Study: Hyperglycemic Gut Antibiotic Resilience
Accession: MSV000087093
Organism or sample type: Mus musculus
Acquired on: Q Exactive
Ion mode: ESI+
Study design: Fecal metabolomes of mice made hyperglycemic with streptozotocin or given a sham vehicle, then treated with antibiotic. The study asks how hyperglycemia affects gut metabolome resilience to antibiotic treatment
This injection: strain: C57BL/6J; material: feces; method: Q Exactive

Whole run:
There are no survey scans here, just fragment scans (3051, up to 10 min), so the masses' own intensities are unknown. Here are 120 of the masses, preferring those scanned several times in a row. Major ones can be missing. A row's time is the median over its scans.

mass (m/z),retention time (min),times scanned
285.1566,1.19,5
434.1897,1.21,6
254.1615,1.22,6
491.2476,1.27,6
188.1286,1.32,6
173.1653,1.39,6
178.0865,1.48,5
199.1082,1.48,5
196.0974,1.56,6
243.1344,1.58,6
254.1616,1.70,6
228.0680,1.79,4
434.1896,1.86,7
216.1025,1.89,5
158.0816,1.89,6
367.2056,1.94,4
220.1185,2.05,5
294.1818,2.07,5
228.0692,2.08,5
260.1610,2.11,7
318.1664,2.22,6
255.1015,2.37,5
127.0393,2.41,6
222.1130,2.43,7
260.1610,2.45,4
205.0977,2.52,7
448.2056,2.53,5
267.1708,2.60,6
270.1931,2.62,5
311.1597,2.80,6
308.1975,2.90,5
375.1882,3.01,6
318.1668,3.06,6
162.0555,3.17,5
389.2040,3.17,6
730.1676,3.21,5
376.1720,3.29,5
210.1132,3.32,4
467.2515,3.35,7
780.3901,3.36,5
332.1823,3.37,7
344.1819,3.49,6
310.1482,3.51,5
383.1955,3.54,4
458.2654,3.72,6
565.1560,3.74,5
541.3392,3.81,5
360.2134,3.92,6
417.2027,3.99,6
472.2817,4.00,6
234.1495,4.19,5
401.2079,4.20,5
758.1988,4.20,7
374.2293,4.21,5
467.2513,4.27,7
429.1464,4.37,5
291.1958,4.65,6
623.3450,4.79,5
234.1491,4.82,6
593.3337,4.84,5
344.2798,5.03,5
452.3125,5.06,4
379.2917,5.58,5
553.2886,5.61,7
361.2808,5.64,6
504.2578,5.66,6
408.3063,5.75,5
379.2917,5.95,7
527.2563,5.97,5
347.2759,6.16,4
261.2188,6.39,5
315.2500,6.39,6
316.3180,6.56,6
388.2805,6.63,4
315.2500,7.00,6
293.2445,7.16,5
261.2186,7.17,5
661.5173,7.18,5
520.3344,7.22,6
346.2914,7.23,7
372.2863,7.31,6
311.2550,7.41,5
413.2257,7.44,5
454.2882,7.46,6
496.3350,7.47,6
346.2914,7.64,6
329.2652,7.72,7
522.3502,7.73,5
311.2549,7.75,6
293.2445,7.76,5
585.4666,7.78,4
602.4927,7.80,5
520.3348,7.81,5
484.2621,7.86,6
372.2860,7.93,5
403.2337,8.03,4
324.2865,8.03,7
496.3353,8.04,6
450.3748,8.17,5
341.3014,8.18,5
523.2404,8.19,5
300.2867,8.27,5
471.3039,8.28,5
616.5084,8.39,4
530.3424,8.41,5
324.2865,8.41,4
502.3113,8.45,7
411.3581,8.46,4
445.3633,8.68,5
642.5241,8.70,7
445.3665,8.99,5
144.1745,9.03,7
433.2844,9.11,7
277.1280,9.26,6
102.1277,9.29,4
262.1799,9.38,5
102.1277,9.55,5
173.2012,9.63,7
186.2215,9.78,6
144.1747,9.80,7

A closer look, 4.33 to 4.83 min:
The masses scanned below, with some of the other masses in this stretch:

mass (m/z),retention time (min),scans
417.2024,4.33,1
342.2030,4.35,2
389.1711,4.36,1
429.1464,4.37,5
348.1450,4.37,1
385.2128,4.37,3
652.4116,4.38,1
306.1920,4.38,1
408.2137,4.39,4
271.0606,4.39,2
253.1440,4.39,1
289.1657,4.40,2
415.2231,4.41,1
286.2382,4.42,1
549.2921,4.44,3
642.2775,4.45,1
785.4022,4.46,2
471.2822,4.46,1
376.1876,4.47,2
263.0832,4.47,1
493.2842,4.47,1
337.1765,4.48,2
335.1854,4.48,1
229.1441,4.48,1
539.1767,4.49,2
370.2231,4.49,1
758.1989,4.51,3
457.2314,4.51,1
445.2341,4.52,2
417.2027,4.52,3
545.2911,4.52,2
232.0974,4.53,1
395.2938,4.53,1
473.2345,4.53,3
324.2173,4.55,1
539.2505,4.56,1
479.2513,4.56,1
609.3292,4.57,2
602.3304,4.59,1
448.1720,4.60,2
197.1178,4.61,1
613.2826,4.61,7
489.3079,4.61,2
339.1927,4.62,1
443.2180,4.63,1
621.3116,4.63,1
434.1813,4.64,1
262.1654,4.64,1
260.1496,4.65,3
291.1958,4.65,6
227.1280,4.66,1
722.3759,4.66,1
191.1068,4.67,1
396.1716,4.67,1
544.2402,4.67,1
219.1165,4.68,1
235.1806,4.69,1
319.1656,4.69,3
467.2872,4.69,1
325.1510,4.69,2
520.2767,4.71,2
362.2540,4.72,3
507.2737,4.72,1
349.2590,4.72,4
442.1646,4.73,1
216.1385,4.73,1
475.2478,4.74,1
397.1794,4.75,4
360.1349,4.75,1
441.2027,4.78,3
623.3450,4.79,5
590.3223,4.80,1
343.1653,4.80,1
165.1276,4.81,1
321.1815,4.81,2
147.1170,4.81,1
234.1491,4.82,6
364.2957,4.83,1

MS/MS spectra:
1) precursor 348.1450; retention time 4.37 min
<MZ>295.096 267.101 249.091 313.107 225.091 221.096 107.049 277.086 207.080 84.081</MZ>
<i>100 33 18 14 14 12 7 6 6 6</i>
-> C18H22NO6+; most likely C18H18O6 as [M+NH4]+. No structure assigned. This scan alone may not settle the call. Estimated probability 0.89.
Annotated peaks:
- 107.049 C7H7O+
- 207.080 C15H11O+
- 221.096 C16H13O+
- 225.091 C15H13O2+
- 249.091 C17H13O2+
- 267.101 C17H15O3+
- 277.086 C18H13O3+
- 295.096 C18H15O4+ loss of 2 H2O + NH3
- 313.107 C18H17O5+ loss of H2O + NH3

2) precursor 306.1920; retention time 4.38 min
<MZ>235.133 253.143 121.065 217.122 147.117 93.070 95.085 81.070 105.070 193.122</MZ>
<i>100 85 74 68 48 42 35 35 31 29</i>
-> C14H28NO6+; most likely C14H24O6 as [M+NH4]+. No structure assigned. Estimated probability 0.96.
Annotated peaks:
- 81.070 C6H9+
- 93.070 C7H9+
- 95.085 C7H11+
- 105.070 C8H9+
- 121.065 C8H9O+
- 147.117 C11H15+
- 193.122 C12H17O2+
- 217.122 C14H17O2+
- 235.133 C14H19O3+
- 253.143 C14H21O4+ loss of 2 H2O + NH3
Chance of each structure for C14H24O6 [M+NH4]+:
- 29% 3,10-dihydroxy-4,9-dimethyldodec-6-enedioic acid, CC(CC=CCC(C)C(O)CC(=O)O)C(O)CC(=O)O
- 71% something else

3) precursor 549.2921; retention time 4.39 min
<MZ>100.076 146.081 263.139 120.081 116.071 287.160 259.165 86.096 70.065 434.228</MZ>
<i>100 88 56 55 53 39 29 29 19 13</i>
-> C27H41N4O8+; most likely C27H40N4O8 as [M+H]+. No structure assigned. Estimated probability 0.98. Class: Carboxylic acids and derivatives.
Annotated peaks:
- 70.065 C4H8N+
- 86.096 C5H12N+
- 100.076 C5H10NO+
- 116.071 C5H10NO2+
- 120.081 C8H10N+
- 146.081 C6H12NO3+
- 259.165 C12H23N2O4+
- 263.139 C14H19N2O3+
- 287.160 C13H23N2O5+
- 434.228 C22H32N3O6+

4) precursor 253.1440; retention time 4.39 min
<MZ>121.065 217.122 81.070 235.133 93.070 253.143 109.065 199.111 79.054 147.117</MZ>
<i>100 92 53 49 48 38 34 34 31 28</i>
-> Elutes with scan 2, and together they fit one molecule, C14H24O6, as [M+NH4]+ there and [M+H-2H2O]+ here. That would make the ion C14H21O4+.
Annotated peaks:
- 79.054 C6H7+
- 81.070 C6H9+
- 93.070 C7H9+
- 109.065 C7H9O+
- 121.065 C8H9O+
- 147.117 C11H15+
- 199.111 C14H15O+ loss of 3 H2O
- 217.122 C14H17O2+ loss of 2 H2O
- 235.133 C14H19O3+ loss of H2O
- 253.143 precursor

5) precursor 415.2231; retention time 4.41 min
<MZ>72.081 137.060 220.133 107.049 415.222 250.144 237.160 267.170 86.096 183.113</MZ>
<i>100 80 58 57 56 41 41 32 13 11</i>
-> C23H31N2O5+; most likely C23H30N2O5 as [M+H]+. No structure assigned. Estimated probability 0.97. Class: Phenols.
Annotated peaks:
- 72.081 C4H10N+
- 86.096 C5H12N+
- 107.049 C7H7O+
- 137.060 C8H9O2+
- 183.113 C9H15N2O2+
- 220.133 C13H18NO2+
- 237.160 C13H21N2O2+
- 250.144 C14H20NO3+
- 267.170 C14H23N2O3+
- 415.222 precursor
Chance of each structure for C23H30N2O5 [M+H]+:
- 21% COc1cc(CCC(=O)NCCCCNC(=O)CCc2ccc(O)cc2)ccc1O (in silico)
- 79% something else

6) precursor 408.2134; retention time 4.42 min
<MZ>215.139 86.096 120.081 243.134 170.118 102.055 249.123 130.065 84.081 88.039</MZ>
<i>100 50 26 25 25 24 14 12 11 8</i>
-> C20H30N3O6+; most likely C20H29N3O6 as [M+H]+. No structure assigned. Estimated probability 0.99. Class: Polypeptides.
Annotated peaks:
- 84.081 C5H10N+
- 86.096 C5H12N+
- 88.039 C3H6NO2+
- 102.055 C4H8NO2+
- 120.081 C8H10N+
- 130.065 C9H8N+
- 170.118 C9H16NO2+
- 215.139 C10H19N2O3+
- 243.134 C11H19N2O4+
- 249.123 C13H17N2O3+

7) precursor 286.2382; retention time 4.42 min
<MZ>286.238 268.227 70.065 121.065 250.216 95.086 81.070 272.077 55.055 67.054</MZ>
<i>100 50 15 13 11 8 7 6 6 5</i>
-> C16H32NO3+; most likely C16H31NO3 as [M+H]+. No structure assigned. Estimated probability 0.93.
Annotated peaks:
- 55.055 C4H7+
- 67.054 C5H7+
- 70.065 C4H8N+
- 81.070 C6H9+
- 95.086 C7H11+
- 121.065 C8H9O+
- 250.216 C16H28NO+ loss of 2 H2O
- 268.227 C16H30NO2+ loss of H2O
- 286.238 precursor
Chance of each structure for C16H31NO3 [M+H]+:
- 19% CC1NC(CCCCCCCCCC(=O)O)CCC1O (in silico)
- 81% something else

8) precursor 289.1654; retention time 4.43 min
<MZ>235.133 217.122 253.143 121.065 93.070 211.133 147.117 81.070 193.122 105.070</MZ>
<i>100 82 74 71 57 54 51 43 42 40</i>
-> Elutes with scan 2, and together they fit one molecule, C14H24O6, as [M+NH4]+ there and [M+H]+ here. That would make the ion C14H25O6+.
Annotated peaks:
- 81.070 C6H9+
- 93.070 C7H9+
- 105.070 C8H9+
- 121.065 C8H9O+
- 147.117 C11H15+
- 193.122 C12H17O2+
- 211.133 C12H19O3+ loss of C2H6O3
- 217.122 C14H17O2+
- 235.133 C14H19O3+ loss of 3 H2O
- 253.143 C14H21O4+ loss of 2 H2O
Chance of each structure for C14H24O6 [M+H]+:
- 30% 3,10-dihydroxy-4,9-dimethyldodec-6-enedioic acid, CC(CC=CCC(C)C(O)CC(=O)O)C(O)CC(=O)O
- 70% something else

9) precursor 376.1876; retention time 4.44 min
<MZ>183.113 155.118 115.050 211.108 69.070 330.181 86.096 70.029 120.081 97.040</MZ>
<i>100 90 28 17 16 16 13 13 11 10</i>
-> Ion formula C19H26N3O5+; adduct and structure open. Estimated probability 0.99.
Annotated peaks:
- 69.070 C5H9+
- 70.029 C3H4NO+
- 86.096 C5H12N+
- 97.040 C4H5N2O+
- 115.050 C4H7N2O2+
- 120.081 C8H10N+
- 155.118 C8H15N2O+
- 183.113 C9H15N2O2+
- 211.108 C10H15N2O3+
- 330.181 C18H24N3O3+ loss of CH2O2

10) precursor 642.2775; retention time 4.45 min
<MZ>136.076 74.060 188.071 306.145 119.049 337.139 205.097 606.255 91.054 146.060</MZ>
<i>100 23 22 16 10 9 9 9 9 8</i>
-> C31H40N5O10+; most likely C31H39N5O10 as [M+H]+. No structure assigned. Estimated probability 0.99. Class: Carboxylic acids and derivatives.
Annotated peaks:
- 74.060 C3H8NO+
- 91.054 C7H7+
- 119.049 C8H7O+
- 136.076 C8H10NO+
- 146.060 C9H8NO+
- 188.071 C11H10NO2+
- 205.097 C11H13N2O2+
- 306.145 C15H20N3O4+
- 606.255 C31H36N5O8+ loss of 2 H2O
Chance of each structure for C31H39N5O10 [M+H]+:
- 21% CC(O)C(=O)NC(C(=O)NC(Cc1ccc(O)cc1)C(=O)NC(C(=O)NC(Cc1c[nH]c2ccccc12)C(=O)O)C(C)O)C(C)O (in silico)
- 79% something else

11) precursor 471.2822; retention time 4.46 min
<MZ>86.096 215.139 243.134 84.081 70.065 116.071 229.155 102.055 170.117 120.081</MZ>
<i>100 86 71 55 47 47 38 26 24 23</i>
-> C22H39N4O7+; most likely C22H38N4O7 as [M+H]+. No structure assigned. Estimated probability 0.95.
Annotated peaks:
- 70.065 C4H8N+
- 84.081 C5H10N+
- 86.096 C5H12N+
- 102.055 C4H8NO2+
- 116.071 C5H10NO2+
- 120.081 C8H10N+
- 170.117 C9H16NO2+
- 215.139 C10H19N2O3+
- 229.155 C11H21N2O3+
- 243.134 C11H19N2O4+

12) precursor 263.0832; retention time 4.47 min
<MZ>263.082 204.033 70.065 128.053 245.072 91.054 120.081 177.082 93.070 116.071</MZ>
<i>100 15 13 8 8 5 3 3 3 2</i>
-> Ion formula C13H12FN2O3+; adduct and structure open. Estimated probability 0.95. Class: Quinolines and derivatives. May be an in-source fragment.
Annotated peaks:
- 70.065 C4H8N+
- 177.082 C10H10FN2+ loss of C3H2O3
- 245.072 C13H10FN2O2+ loss of H2O
- 263.082 precursor

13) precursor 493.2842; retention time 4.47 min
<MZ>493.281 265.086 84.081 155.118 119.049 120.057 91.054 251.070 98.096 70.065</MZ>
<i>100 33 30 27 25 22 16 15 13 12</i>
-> C28H37N4O4+; most likely C28H36N4O4 as [M+H]+. No structure assigned. Estimated probability 0.74.
Annotated peaks:
- 70.065 C4H8N+
- 84.081 C5H10N+
- 91.054 C7H7+
- 98.096 C6H12N+
- 119.049 C8H7O+
- 155.118 C8H15N2O+
- 251.070 C16H11O3+
- 265.086 C17H13O3+
- 493.281 precursor
Chance of each structure for C28H36N4O4 [M+H]+:
- 24% O=C1C2c3cc(ccc3OC2c2ccc(O)cc2)C2CC(O)=NCCCN1CCCCNCCCN2
- 20% O=C1CC2NCCCNCCCCN(CCCN1)C(=O)C=Cc1ccc(O)c(c1)Oc1ccc2cc1
- 6% O=C1CC2NCCCNCCCCN(CCCN1)C(=O)C1c3c(cccc32)OC1c1ccc(O)cc1
- 3% O=C1CC2NCCCCNCCCN(CCCN1)C(=O)C1c3cc2ccc3OC1c1ccc(O)cc1
- 47% something else

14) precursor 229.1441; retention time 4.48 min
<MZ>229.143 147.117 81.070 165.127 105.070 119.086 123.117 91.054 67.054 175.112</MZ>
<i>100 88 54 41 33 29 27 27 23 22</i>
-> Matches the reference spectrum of FA 12:2;O2: C12H20O4, ion [M+H]+. Compound class: fatty acid.
Annotated peaks:
- 67.054 C5H7+
- 81.070 C6H9+
- 91.054 C7H7+
- 105.070 C8H9+
- 119.086 C9H11+
- 123.117 C9H15+
- 147.117 C11H15+
- 165.127 C11H17O+ loss of CH2O2 + H2O
- 175.112 C12H15O+ loss of 3 H2O
- 229.143 precursor

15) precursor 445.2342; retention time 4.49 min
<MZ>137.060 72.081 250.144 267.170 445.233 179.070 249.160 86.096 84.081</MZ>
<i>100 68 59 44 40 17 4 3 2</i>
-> [M+H]+ of C24H32N2O6; best candidate, uncertain: JBIR-94, COc1cc(CCC(=O)NCCCCNC(=O)CCc2ccc(O)c(OC)c2)ccc1O. Estimated probability 0.56. Class: Phenols. This scan alone may not settle the call.
Annotated peaks:
- 72.081 C4H10N+
- 137.060 C8H9O2+
- 179.070 C10H11O3+
- 250.144 C14H20NO3+
- 267.170 C14H23N2O3+
- 445.233 precursor
Chance of each structure for C24H32N2O6 [M+H]+:
- 56% JBIR-94, COc1cc(CCC(=O)NCCCCNC(=O)CCc2ccc(O)c(OC)c2)ccc1O
- 3% COc1ccc(CCC(=O)NCCCCNC(=O)CCc2ccc(OC)c(O)c2)cc1O (in silico)
- 41% something else

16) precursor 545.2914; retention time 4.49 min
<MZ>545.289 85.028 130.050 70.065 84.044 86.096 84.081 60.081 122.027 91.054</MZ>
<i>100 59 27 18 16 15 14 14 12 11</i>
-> Fragments with one fitting formula: 86.096 C5H12N+, 84.081 C5H10N+, 70.065 C4H8N+, 60.081 C3H10N+. Possible markers: 86.096 (leucine or isoleucine immonium), 84.081 (lysine or pipecolate immonium), 70.065 (proline immonium). No confident formula. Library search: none.

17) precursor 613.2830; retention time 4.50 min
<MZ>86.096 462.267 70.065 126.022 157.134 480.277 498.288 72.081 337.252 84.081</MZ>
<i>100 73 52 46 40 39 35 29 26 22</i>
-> Tentatively 3-Sulfocholyltaurine, CC(CCC(=O)NCCS(=O)(=O)O)C1CCC2C3C(O)CC4CC(OS(=O)(=O)O)CCC4(C)C3CC(O)C12C or a related isomer (C26H45NO10S2, [M+NH4]+). Estimated probability 0.52. Class: Steroids and steroid derivatives.
Annotated peaks:
- 70.065 C4H8N+
- 72.081 C4H10N+
- 84.081 C5H10N+
- 86.096 C5H12N+
- 126.022 C2H8NO3S+
- 157.134 C8H17N2O+
- 498.288 C23H48NO6S2+
Chance of each structure for C26H45NO10S2 [M+NH4]+:
- 16% 3-Sulfocholyltaurine, CC(CCC(=O)NCCS(=O)(=O)O)C1CCC2C3C(O)CC4CC(OS(=O)(=O)O)CCC4(C)C3CC(O)C12C
- 8% CC(CCC(=O)NCCS(=O)(=O)O)C1CCC2C3C(OS(=O)(=O)O)CC4CC(O)CCC4(C)C3CC(O)C12C
- 5% CC(CCC(=O)NCCS(=O)(=O)O)C1CCC2C3C(OS(=O)(=O)O)C(O)C4CC(O)CCC4(C)C3CCC12C
- 71% something else

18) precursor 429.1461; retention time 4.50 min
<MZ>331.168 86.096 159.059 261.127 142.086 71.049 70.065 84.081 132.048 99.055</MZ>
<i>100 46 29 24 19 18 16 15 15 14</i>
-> C15H30N2O8PS+; most likely C15H29N2O8PS as [M+H]+. No structure assigned. Estimated probability 0.95. Class: Carboxylic acids and derivatives.
Annotated peaks:
- 70.065 C4H8N+
- 71.049 C4H7O+
- 84.081 C5H10N+
- 86.096 C5H12N+
- 99.055 C4H7N2O+
- 132.048 C5H10NOS+
- 142.086 C7H12NO2+
- 159.059 C6H11N2OS+
- 331.168 C15H27N2O4S+ loss of H3PO4
Chance of each structure for C15H29N2O8PS [M+H]+:
- 48% butanoyl-4'-phosphopantetheine, CCCC(=O)SCCNC(=O)CCNC(=O)C(O)C(C)(C)COP(=O)(O)O
- 52% something else

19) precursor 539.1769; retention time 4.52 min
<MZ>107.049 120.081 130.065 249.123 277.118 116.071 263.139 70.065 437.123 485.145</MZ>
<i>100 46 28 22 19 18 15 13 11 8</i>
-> Fragments with one fitting formula: 116.071 C5H10NO2+, 70.065 C4H8N+. No confident formula. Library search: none.

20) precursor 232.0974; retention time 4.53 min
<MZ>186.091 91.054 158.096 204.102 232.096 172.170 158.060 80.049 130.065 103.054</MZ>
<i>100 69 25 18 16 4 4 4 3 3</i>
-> C13H14NO3+; most likely C13H13NO3 as [M+H]+. No structure assigned. Estimated probability 0.83.
Annotated peaks:
- 91.054 C7H7+
- 158.060 C10H8NO+ loss of C3H6O2
- 158.096 C11H12N+ loss of C2H2O3
- 186.091 C12H12NO+ loss of CH2O2
- 204.102 C12H14NO2+ loss of CO
- 232.096 precursor

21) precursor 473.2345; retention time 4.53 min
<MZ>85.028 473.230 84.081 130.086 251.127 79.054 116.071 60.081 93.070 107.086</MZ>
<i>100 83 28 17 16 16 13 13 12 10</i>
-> Best ion formula, uncertain: C22H37N2O7S+. This scan alone may not settle the call. Estimated probability 0.75.
Annotated peaks:
- 60.081 C3H10N+
- 79.054 C6H7+
- 84.081 C5H10N+
- 85.028 C4H5O2+
- 93.070 C7H9+
- 107.086 C8H11+
- 116.071 C5H10NO2+
- 130.086 C6H12NO2+
- 251.127 C14H19O4+
- 473.230 precursor

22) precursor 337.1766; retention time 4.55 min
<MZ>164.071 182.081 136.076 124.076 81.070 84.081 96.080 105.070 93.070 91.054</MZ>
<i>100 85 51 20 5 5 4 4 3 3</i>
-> Best ion formula, uncertain: C17H25N2O5+. This ion alone may not settle the call. Estimated probability 0.61.
Annotated peaks:
- 81.070 C6H9+
- 84.081 C5H10N+
- 96.080 C6H10N+
- 124.076 C7H10NO+
- 136.076 C8H10NO+
- 164.071 C9H10NO2+
- 182.081 C9H12NO3+

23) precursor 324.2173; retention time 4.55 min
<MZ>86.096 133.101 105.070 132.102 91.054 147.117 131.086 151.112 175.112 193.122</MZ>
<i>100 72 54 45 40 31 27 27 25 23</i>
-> C18H29NO4, [M+H]+: JA-L-Ile or an isomer (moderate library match). CCC=CCC1C(=O)CCC1CC(=O)NC(C(=O)O)C(C)CC. Class: Organic acids and derivatives > Carboxylic acids and derivatives.
Annotated peaks:
- 86.096 C5H12N+
- 91.054 C7H7+
- 105.070 C8H9+
- 131.086 C10H11+
- 132.102 C6H14NO2+
- 133.101 C10H13+
- 147.117 C11H15+
- 151.112 C10H15O+
- 175.112 C12H15O+
- 193.122 C12H17O2+

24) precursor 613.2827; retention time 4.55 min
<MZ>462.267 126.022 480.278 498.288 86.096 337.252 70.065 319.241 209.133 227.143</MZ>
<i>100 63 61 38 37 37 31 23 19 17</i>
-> Tentatively 3-Sulfocholyltaurine, CC(CCC(=O)NCCS(=O)(=O)O)C1CCC2C3C(O)CC4CC(OS(=O)(=O)O)CCC4(C)C3CC(O)C12C or a related isomer (C26H45NO10S2, [M+NH4]+). Estimated probability 0.52. Class: Steroids and steroid derivatives.
Annotated peaks:
- 70.065 C4H8N+
- 86.096 C5H12N+
- 126.022 C2H8NO3S+
- 227.143 C16H19O+
- 498.288 C23H48NO6S2+
Chance of each structure for C26H45NO10S2 [M+NH4]+:
- 26% 3-Sulfocholyltaurine, CC(CCC(=O)NCCS(=O)(=O)O)C1CCC2C3C(O)CC4CC(OS(=O)(=O)O)CCC4(C)C3CC(O)C12C
- 16% CC(CCC(=O)NCCS(=O)(=O)O)C1CCC2C3C(OS(=O)(=O)O)CC4CC(O)CCC4(C)C3CC(O)C12C
- 58% something else

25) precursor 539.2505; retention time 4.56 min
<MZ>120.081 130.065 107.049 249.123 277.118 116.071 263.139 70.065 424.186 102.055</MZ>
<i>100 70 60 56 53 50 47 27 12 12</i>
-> C28H35N4O7+; most likely C28H34N4O7 as [M+H]+. No structure assigned. Estimated probability 0.99. Class: Carboxylic acids and derivatives.
Annotated peaks:
- 70.065 C4H8N+
- 102.055 C4H8NO2+
- 107.049 C7H7O+
- 116.071 C5H10NO2+
- 120.081 C8H10N+
- 130.065 C9H8N+
- 249.123 C13H17N2O3+
- 263.139 C14H19N2O3+
- 277.118 C14H17N2O4+
- 424.186 C23H26N3O5+
Chance of each structure for C28H34N4O7 [M+H]+:
- 12% NC(Cc1ccccc1)C(=O)NC(CCC(=O)O)C(=O)NC(Cc1ccccc1)C(=O)N1CCCC1C(=O)O (in silico)
- 3% NC(CCC(=O)O)C(=O)NC(Cc1ccccc1)C(=O)NC(Cc1ccccc1)C(=O)N1CCCC1C(=O)O (in silico)
- 85% something else

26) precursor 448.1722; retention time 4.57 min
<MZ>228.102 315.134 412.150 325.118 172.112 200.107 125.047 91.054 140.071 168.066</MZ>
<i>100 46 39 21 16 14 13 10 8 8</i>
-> Best ion formula, uncertain: C24H27NNaO6+. This ion alone may not settle the call. Estimated probability 0.78.
Annotated peaks:
- 91.054 C7H7+
- 140.071 C7H10NO2+
- 168.066 C8H10NO3+
- 172.112 C12H14N+
- 315.134 C20H20NaO2+
- 325.118 C21H18NaO2+

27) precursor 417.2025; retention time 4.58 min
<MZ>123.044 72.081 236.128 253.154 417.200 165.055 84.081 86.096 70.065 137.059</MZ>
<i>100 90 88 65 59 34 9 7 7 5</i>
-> C22H29N2O6+; most likely C22H28N2O6 as [M+H]+. No structure assigned. Estimated probability 0.91. Class: Phenols. This scan alone may not settle the call.
Annotated peaks:
- 70.065 C4H8N+
- 72.081 C4H10N+
- 84.081 C5H10N+
- 86.096 C5H12N+
- 123.044 C7H7O2+
- 137.059 C8H9O2+
- 165.055 C9H9O3+
- 236.128 C13H18NO3+
- 253.154 C13H21N2O3+
- 417.200 precursor
Chance of each structure for C22H28N2O6 [M+H]+:
- 18% O=C(CCc1ccc(O)c(O)c1)NCCCCNC(=O)CCc1ccc(O)c(O)c1 (in silico)
- 4% O=C(CCc1ccc(O)cc1O)NCCCCNC(=O)CCc1ccc(O)cc1O
- 78% something else

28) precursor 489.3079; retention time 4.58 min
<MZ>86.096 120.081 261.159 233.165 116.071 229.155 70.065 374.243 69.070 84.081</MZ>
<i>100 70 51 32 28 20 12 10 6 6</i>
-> C26H41N4O5+; most likely C26H40N4O5 as [M+H]+. No structure assigned. Estimated probability 1.00. Class: Polypeptides.
Annotated peaks:
- 69.070 C5H9+
- 70.065 C4H8N+
- 84.081 C5H10N+
- 86.096 C5H12N+
- 116.071 C5H10NO2+
- 120.081 C8H10N+
- 229.155 C11H21N2O3+
- 233.165 C14H21N2O+
- 261.159 C15H21N2O2+
- 374.243 C21H32N3O3+
Chance of each structure for C26H40N4O5 [M+H]+:
- 9% CCC(C)C(N)C(=O)NC(Cc1ccccc1)C(=O)NC(C(=O)N1CCCC1C(=O)O)C(C)CC (in silico)
- 3% CCC(C)C(N)C(=O)NC(Cc1ccccc1)C(=O)NC(CC(C)C)C(=O)N1CCCC1C(=O)O (in silico)
- 3% CCC(C)C(NC(=O)C(Cc1ccccc1)NC(=O)C(N)CC(C)C)C(=O)N1CCCC1C(=O)O (in silico)
- 85% something else

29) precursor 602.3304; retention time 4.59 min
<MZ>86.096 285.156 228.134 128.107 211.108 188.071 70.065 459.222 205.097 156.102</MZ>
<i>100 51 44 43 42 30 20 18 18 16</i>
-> Fragments with one fitting formula: 86.096 C5H12N+, 70.065 C4H8N+. Possible markers: 86.096 (leucine or isoleucine immonium), 70.065 (proline immonium). No confident formula. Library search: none.

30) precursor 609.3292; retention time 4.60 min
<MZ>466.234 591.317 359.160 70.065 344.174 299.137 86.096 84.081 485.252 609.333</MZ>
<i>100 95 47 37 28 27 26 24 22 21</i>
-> C33H45N4O7+; most likely C33H44N4O7 as [M+H]+. No structure assigned. Estimated probability 0.95. Class: Tetrapyrroles and derivatives.
Annotated peaks:
- 70.065 C4H8N+
- 84.081 C5H10N+
- 86.096 C5H12N+
- 485.252 C28H37O7+
- 591.317 C33H43N4O6+ loss of H2O
- 609.333 precursor

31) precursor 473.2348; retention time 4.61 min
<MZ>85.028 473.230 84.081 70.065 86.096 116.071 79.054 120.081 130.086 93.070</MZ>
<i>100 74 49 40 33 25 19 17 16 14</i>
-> Best ion formula, uncertain: C22H37N2O7S+. This scan alone may not settle the call. Estimated probability 0.67.
Annotated peaks:
- 70.065 C4H8N+
- 79.054 C6H7+
- 84.081 C5H10N+
- 85.028 C4H5O2+
- 86.096 C5H12N+
- 93.070 C7H9+
- 116.071 C5H10NO2+
- 120.081 C8H10N+
- 130.086 C6H12NO2+
- 473.230 precursor

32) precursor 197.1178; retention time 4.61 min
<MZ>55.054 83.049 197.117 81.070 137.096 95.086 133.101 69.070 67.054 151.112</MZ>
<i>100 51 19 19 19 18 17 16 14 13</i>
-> Ion formula C11H17O3+; adduct and structure open. Estimated probability 0.96.
Annotated peaks:
- 55.054 C4H7+
- 67.054 C5H7+
- 69.070 C5H9+
- 81.070 C6H9+
- 83.049 C5H7O+
- 95.086 C7H11+
- 133.101 C10H13+ loss of CH2O2 + H2O
- 137.096 C9H13O+ loss of C2H4O2
- 151.112 C10H15O+ loss of CH2O2
- 197.117 precursor

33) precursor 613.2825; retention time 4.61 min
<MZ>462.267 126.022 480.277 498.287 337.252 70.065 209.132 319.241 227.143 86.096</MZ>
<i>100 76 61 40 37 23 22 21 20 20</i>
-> Tentatively 3-Sulfocholyltaurine, CC(CCC(=O)NCCS(=O)(=O)O)C1CCC2C3C(O)CC4CC(OS(=O)(=O)O)CCC4(C)C3CC(O)C12C or a related isomer (C26H45NO10S2, [M+NH4]+). Estimated probability 0.52. Class: Steroids and steroid derivatives.
Annotated peaks:
- 70.065 C4H8N+
- 86.096 C5H12N+
- 126.022 C2H8NO3S+
- 227.143 C16H19O+
- 498.287 C23H48NO6S2+
Chance of each structure for C26H45NO10S2 [M+NH4]+:
- 26% 3-Sulfocholyltaurine, CC(CCC(=O)NCCS(=O)(=O)O)C1CCC2C3C(O)CC4CC(OS(=O)(=O)O)CCC4(C)C3CC(O)C12C
- 16% CC(CCC(=O)NCCS(=O)(=O)O)C1CCC2C3C(OS(=O)(=O)O)CC4CC(O)CCC4(C)C3CC(O)C12C
- 58% something else

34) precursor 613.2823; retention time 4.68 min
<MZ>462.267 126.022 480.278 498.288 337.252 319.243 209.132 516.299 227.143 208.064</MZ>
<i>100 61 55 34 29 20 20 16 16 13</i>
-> Tentatively 3-Sulfocholyltaurine, CC(CCC(=O)NCCS(=O)(=O)O)C1CCC2C3C(O)CC4CC(OS(=O)(=O)O)CCC4(C)C3CC(O)C12C or a related isomer (C26H45NO10S2, [M+NH4]+). Estimated probability 0.52. Class: Steroids and steroid derivatives.
Annotated peaks:
- 126.022 C2H8NO3S+
- 208.064 C7H14NO4S+
- 227.143 C16H19O+
- 498.288 C23H48NO6S2+
- 516.299 C26H46NO7S+ loss of H3NO3S
Chance of each structure for C26H45NO10S2 [M+NH4]+:
- 26% 3-Sulfocholyltaurine, CC(CCC(=O)NCCS(=O)(=O)O)C1CCC2C3C(O)CC4CC(OS(=O)(=O)O)CCC4(C)C3CC(O)C12C
- 16% CC(CCC(=O)NCCS(=O)(=O)O)C1CCC2C3C(OS(=O)(=O)O)CC4CC(O)CCC4(C)C3CC(O)C12C
- 58% something else

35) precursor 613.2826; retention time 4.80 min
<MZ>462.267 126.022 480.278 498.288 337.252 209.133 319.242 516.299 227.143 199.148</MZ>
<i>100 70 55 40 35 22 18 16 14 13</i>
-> Tentatively 3-Sulfocholyltaurine, CC(CCC(=O)NCCS(=O)(=O)O)C1CCC2C3C(O)CC4CC(OS(=O)(=O)O)CCC4(C)C3CC(O)C12C or a related isomer (C26H45NO10S2, [M+NH4]+). Estimated probability 0.52. Class: Steroids and steroid derivatives.
Annotated peaks:
- 126.022 C2H8NO3S+
- 199.148 C15H19+
- 227.143 C16H19O+
- 498.288 C23H48NO6S2+
- 516.299 C26H46NO7S+ loss of H3NO3S
Chance of each structure for C26H45NO10S2 [M+NH4]+:
- 26% 3-Sulfocholyltaurine, CC(CCC(=O)NCCS(=O)(=O)O)C1CCC2C3C(O)CC4CC(OS(=O)(=O)O)CCC4(C)C3CC(O)C12C
- 16% CC(CCC(=O)NCCS(=O)(=O)O)C1CCC2C3C(OS(=O)(=O)O)CC4CC(O)CCC4(C)C3CC(O)C12C
- 58% something else

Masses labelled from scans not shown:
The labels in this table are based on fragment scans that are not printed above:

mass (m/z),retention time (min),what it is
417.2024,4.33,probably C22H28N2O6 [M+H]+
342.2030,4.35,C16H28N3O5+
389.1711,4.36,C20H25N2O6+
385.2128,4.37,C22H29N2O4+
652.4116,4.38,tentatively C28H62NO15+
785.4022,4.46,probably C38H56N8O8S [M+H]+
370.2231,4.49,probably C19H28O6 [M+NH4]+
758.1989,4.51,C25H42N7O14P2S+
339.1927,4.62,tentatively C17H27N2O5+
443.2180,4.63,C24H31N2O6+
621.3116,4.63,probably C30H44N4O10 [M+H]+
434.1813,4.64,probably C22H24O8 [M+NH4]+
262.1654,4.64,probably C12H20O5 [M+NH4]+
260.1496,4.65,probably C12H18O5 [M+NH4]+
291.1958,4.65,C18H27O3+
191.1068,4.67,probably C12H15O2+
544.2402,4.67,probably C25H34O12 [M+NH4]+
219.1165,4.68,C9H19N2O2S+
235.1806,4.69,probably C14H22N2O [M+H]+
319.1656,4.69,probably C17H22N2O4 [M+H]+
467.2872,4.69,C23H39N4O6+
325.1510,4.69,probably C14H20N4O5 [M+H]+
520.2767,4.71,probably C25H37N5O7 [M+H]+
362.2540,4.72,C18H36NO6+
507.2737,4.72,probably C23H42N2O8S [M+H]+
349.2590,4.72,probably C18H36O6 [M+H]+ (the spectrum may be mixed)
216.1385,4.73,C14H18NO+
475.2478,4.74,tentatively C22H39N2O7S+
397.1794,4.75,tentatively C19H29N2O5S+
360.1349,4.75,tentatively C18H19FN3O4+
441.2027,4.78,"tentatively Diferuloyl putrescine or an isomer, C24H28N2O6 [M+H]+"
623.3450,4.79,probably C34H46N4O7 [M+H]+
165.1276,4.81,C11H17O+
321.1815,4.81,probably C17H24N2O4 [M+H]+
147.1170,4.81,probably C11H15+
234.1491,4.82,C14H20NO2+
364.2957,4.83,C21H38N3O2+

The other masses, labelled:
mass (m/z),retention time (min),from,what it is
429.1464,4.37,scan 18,probably C15H29N2O8PS [M+H]+
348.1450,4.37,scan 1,probably C18H18O6 [M+NH4]+
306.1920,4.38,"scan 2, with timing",probably [M+NH4]+ of the molecule that gives 289.1657 (C14H24O6)
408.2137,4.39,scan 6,probably C20H29N3O6 [M+H]+
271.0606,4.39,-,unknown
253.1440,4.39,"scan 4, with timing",probably [M+H-2H2O]+ of the molecule that gives 289.1657 (C14H24O6)
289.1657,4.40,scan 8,probably C14H24O6 [M+H]+
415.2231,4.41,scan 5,probably C23H30N2O5 [M+H]+
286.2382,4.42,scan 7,probably C16H31NO3 [M+H]+
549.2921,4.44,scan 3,probably C27H40N4O8 [M+H]+
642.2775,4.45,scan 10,probably C31H39N5O10 [M+H]+
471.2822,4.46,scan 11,probably C22H38N4O7 [M+H]+
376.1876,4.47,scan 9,C19H26N3O5+
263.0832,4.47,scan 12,C13H12FN2O3+
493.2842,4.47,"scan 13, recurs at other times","probably C28H36N4O4 [M+H]+ (perhaps background, or a peak's tail)"
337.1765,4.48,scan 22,tentatively C17H25N2O5+
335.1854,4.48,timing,probably [M+H-H2O]+ of the molecule that gives 370.2231 (C19H28O6)
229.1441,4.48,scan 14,"putatively FA 12:2;O2, C12H20O4 [M+H]+"
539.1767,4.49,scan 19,unknown
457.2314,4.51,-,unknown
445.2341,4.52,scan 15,"tentatively JBIR-94, C24H32N2O6 [M+H]+"
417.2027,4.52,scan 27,probably C22H28N2O6 [M+H]+
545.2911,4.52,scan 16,unknown
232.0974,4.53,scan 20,probably C13H13NO3 [M+H]+
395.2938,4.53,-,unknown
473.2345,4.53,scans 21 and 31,tentatively C22H37N2O7S+
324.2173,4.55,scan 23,"tentatively JA-L-Ile or an isomer, C18H29NO4 [M+H]+"
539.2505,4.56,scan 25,probably C28H34N4O7 [M+H]+
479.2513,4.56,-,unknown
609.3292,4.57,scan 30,probably C33H44N4O7 [M+H]+
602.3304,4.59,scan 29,unknown
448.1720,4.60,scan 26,tentatively C24H27NNaO6+
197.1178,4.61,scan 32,C11H17O3+
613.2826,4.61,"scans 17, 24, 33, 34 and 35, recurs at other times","tentatively 3-Sulfocholyltaurine or an isomer, C26H45NO10S2 [M+NH4]+ (perhaps background, or a peak's tail)"
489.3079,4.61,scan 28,probably C26H40N4O5 [M+H]+
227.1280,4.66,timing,probably [M+H-H2O]+ of the molecule that gives 262.1654 (C12H20O5)
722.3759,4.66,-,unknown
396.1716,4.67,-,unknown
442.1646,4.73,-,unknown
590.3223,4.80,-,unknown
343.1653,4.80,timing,probably [M+Na]+ of the molecule that gives 321.1815 (C17H24N2O4)

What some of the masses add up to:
- At 4.40 min, 3 masses probably come from one molecule, C14H24O6: 289.1657 [M+H]+, 306.1920 [M+NH4]+ and 253.1440 [M+H-2H2O]+.
- At 4.49 min, 2 masses probably come from one molecule, C19H28O6: 370.2231 [M+NH4]+ and 335.1854 [M+H-H2O]+.
- At 4.64 min, 2 masses probably come from one molecule, C12H20O5: 262.1654 [M+NH4]+ and 227.1280 [M+H-H2O]+.
- At 4.81 min, 2 masses probably come from one molecule, C17H24N2O4: 321.1815 [M+H]+ and 343.1653 [M+Na]+.